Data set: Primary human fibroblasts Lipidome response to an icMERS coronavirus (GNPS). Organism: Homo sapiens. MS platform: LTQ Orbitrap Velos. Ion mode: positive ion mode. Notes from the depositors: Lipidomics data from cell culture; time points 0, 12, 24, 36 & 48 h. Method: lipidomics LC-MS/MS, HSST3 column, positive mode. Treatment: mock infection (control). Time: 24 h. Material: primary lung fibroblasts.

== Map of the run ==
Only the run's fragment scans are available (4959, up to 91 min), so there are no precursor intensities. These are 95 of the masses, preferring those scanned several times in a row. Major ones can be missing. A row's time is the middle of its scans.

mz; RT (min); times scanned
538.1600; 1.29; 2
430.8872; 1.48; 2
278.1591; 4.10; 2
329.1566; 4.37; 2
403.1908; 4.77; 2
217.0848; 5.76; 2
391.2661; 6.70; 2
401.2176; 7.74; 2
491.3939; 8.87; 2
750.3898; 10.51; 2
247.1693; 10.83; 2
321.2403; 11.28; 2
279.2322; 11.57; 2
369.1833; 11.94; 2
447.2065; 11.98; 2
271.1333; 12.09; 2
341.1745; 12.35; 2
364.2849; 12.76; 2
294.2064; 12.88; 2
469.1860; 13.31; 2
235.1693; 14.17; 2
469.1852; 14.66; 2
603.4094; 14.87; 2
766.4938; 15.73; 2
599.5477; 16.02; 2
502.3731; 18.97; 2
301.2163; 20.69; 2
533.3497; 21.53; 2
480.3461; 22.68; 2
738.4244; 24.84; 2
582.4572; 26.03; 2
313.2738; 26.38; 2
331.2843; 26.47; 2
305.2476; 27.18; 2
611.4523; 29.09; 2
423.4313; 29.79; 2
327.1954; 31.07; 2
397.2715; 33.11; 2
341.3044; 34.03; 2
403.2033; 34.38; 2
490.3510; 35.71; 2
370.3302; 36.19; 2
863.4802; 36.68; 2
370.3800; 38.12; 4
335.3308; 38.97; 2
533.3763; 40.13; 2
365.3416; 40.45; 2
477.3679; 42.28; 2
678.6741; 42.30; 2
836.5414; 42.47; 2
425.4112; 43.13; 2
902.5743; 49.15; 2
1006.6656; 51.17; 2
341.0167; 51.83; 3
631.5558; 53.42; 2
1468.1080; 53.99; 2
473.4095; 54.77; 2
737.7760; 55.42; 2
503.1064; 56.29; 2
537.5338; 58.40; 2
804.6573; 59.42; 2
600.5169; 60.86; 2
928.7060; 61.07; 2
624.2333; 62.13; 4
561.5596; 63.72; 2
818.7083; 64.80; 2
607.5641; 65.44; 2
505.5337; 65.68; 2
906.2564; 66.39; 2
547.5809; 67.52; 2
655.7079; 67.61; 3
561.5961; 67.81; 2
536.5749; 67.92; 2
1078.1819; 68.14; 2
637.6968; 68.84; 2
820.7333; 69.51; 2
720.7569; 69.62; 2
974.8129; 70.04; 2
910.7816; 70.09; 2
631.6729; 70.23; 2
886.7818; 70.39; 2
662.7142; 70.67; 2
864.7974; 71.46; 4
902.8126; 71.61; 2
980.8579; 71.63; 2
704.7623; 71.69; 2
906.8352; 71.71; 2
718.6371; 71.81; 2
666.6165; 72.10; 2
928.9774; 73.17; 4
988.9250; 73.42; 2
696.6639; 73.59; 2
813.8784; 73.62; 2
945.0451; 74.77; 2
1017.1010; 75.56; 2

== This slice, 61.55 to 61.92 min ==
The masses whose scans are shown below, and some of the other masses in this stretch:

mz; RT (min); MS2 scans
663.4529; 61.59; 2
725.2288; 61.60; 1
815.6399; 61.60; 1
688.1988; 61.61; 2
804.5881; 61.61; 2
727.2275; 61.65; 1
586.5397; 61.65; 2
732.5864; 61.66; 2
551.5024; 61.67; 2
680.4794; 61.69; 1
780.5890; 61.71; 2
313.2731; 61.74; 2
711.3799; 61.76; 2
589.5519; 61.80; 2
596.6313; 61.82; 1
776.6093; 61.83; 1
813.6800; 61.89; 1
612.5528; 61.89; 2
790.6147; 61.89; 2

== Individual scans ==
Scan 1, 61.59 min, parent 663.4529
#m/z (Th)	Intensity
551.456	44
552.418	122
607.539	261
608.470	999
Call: Composition C42H64O4P+; not identified further. This scan alone may not settle the call. Some main peaks are unassigned, so the spectrum may be mixed.

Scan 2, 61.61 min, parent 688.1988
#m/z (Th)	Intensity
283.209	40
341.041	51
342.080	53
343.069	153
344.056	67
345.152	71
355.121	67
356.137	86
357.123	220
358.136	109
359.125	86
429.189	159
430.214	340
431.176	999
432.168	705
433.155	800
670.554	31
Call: Tentative formulas, best first: C36H34NO13+ 0.11.

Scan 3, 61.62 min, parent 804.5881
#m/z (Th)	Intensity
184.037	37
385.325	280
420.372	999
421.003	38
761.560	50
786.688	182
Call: Composition C47H83NO7P+; not identified further. Estimated probability 0.98. Likely class: Glycerophospholipids. This scan alone may not settle the call.

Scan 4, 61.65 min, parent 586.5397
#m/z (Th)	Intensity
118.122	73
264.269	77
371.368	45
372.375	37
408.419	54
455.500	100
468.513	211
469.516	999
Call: Ion formula probably C35H72NO5+. This scan alone may not settle the call.

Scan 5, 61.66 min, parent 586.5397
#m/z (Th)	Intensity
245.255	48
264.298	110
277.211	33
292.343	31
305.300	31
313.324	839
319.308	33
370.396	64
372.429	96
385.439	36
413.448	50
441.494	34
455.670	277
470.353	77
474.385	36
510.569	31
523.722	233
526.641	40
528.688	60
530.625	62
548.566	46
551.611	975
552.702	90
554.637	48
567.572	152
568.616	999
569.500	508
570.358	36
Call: Ion formula probably C35H72NO5+. This scan alone may not settle the call. Some main peaks are unassigned, so the spectrum may be mixed.

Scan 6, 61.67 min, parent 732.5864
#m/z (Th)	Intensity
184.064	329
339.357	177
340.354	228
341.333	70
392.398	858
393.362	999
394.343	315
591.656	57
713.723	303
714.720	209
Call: Composition C41H83NO7P+; not identified further. Estimated probability 0.96. Likely class: Glycerophospholipids. This scan alone may not settle the call.
Assigned peaks:
340.354 C22H46NO+

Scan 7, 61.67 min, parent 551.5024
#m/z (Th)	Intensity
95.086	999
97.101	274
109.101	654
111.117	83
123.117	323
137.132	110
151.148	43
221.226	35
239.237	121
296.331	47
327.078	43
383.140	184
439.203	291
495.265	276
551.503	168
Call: Composition C35H67O4+; not identified further. Estimated probability 1.00. Likely class: Glycerolipids.
Assigned peaks:
551.503 precursor
239.237 C16H31O+
151.148 C11H19+
137.132 C10H17+
123.117 C9H15+
111.117 C8H15+
109.101 C8H13+
97.101 C7H13+
95.086 C7H11+

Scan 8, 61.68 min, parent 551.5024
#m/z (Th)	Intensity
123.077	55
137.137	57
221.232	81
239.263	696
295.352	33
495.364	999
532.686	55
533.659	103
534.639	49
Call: Composition C35H67O4+; not identified further. This scan alone may not settle the call.

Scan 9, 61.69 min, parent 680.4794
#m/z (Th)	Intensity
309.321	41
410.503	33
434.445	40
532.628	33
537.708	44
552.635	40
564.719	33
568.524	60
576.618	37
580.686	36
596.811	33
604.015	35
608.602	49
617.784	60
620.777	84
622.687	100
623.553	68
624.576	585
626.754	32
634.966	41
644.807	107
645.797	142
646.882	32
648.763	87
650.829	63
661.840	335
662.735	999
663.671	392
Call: Ion formula probably C42H67NO4P+. This ion alone may not settle the call.

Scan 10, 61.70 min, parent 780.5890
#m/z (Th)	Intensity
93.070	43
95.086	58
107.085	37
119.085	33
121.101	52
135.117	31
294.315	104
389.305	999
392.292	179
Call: Composition C45H83NO7P+; not identified further. Estimated probability 0.96. Likely class: Glycerophospholipids. This scan alone may not settle the call.
Assigned peaks:
389.305 C25H41O3+
294.315 C20H40N+
121.101 C9H13+
95.086 C7H11+
93.070 C7H9+

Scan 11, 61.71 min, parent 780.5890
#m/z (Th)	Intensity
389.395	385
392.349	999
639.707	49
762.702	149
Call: Ion formula probably C45H83NO7P+. Estimated probability 0.84. Likely class: Glycerophospholipids.
Assigned peaks:
392.349 C25H46NO2+

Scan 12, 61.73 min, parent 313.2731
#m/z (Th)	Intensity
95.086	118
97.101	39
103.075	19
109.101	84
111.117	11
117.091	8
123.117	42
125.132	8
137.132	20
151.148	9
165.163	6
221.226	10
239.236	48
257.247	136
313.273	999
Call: Likely the lipid MG 16:0 (C19H38O4, [M+H-H2O]+). Estimated probability 0.74.
Assigned peaks:
313.273 precursor
257.247 C16H33O2+
239.236 C16H31O+
221.226 C16H29+
165.163 C12H21+
151.148 C11H19+
137.132 C10H17+
125.132 C9H17+
123.117 C9H15+
117.091 C6H13O2+
111.117 C8H15+
109.101 C8H13+
103.075 C5H11O2+
97.101 C7H13+
95.086 C7H11+

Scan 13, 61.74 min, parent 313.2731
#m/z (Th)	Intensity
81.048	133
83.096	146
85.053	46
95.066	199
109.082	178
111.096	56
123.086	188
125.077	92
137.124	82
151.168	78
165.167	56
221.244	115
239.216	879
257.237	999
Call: Composition C19H37O3+; not identified further. This scan alone may not settle the call. Some main peaks are unassigned, so the spectrum may be mixed.

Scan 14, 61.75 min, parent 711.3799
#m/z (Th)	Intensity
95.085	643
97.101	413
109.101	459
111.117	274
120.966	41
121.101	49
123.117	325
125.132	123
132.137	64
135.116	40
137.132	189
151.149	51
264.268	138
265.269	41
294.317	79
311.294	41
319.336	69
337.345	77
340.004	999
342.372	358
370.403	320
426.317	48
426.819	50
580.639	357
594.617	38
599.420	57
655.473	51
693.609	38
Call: Fragments with one fitting formula: 151.149 C11H19+, 132.137 C7H18NO+, 125.132 C9H17+, 111.117 C8H15+, 97.101 C7H13+.

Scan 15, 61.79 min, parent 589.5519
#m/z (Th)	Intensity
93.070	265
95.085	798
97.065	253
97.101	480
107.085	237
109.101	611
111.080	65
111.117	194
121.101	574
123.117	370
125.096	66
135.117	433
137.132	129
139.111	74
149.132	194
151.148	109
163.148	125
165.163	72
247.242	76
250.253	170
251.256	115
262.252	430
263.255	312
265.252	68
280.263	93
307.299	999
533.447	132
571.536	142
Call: Likely formula C39H72O3 ([M+H]+, ion C39H73O3+). Estimated probability 0.94.
Assigned peaks:
307.299 C21H39O+
265.252 C18H33O+
247.242 C18H31+
165.163 C12H21+
163.148 C12H19+
151.148 C11H19+
149.132 C11H17+
139.111 C9H15O+
137.132 C10H17+
135.117 C10H15+
125.096 C8H13O+
123.117 C9H15+
121.101 C9H13+
111.117 C8H15+
111.080 C7H11O+
109.101 C8H13+
107.085 C8H11+
97.101 C7H13+
97.065 C6H9O+
95.085 C7H11+
93.070 C7H9+
Candidates for C39H72O3 [M+H]+, with the chance of each:
CCCCCCCCC=CCCCCCCCC(=O)CCCOC(=O)CCCCCCCC=CCCCCCCCC (in silico), p=0.10
CCCCCCCCC=CCCCCCCCC(=O)CC(C)OC(=O)CCCCCCCC=CCCCCCCCC (in silico), p=0.03
other, p=0.87

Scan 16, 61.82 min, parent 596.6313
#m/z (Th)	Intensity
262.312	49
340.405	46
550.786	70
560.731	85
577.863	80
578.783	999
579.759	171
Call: Ion formula probably C39H82NO2+. This scan alone may not settle the call.

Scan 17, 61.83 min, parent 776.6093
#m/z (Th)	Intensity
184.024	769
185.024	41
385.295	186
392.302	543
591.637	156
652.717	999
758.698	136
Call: Ion formula probably C43H87NO8P+. This scan alone may not settle the call.

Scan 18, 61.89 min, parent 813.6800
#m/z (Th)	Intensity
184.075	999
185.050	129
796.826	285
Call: Likely the lipid SM 42:2;O2 (C47H93N2O6P, [M+H]+). Estimated probability 0.83.
Assigned peaks:
184.075 C12H10NO+

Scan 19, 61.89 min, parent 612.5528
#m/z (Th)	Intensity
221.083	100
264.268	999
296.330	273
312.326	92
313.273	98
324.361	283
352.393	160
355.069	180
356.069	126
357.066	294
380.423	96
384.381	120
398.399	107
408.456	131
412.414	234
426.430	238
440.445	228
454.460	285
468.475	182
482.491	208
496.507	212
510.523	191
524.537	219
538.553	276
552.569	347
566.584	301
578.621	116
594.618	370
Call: Composition C37H74NO5+; not identified further. Estimated probability 0.93.
Assigned peaks:
538.553 C35H72NO2+
524.537 C34H70NO2+
510.523 C33H68NO2+
496.507 C32H66NO2+
482.491 C31H64NO2+
468.475 C30H62NO2+
454.460 C29H60NO2+
440.445 C28H58NO2+
426.430 C27H56NO2+
412.414 C26H54NO2+
408.456 C28H58N+
398.399 C25H52NO2+
384.381 C24H50NO2+
380.423 C26H54N+
352.393 C24H50N+
324.361 C22H46N+
313.273 C19H37O3+
312.326 C20H42NO+
296.330 C20H42N+
264.268 C18H34N+

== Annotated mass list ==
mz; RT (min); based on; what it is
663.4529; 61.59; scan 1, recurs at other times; probably C42H64O4P+ (the spectrum may be mixed) (perhaps background, or a peak's tail)
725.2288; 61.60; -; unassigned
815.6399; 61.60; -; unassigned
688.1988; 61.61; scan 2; unassigned
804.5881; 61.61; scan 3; probably C47H83NO7P+
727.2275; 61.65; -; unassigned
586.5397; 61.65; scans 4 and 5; tentatively C35H72NO5+
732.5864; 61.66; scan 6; probably C41H83NO7P+
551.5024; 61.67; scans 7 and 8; C35H67O4+
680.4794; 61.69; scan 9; tentatively C42H67NO4P+
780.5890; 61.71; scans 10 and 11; probably C45H83NO7P+
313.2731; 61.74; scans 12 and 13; likely MG 16:0, C19H38O4 [M+H-H2O]+
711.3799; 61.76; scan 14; unassigned
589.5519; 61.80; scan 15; probably C39H72O3 [M+H]+
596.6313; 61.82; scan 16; tentatively C39H82NO2+
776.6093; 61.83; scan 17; tentatively C43H87NO8P+
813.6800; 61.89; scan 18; likely SM 42:2;O2, C47H93N2O6P [M+H]+
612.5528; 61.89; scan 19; C37H74NO5+
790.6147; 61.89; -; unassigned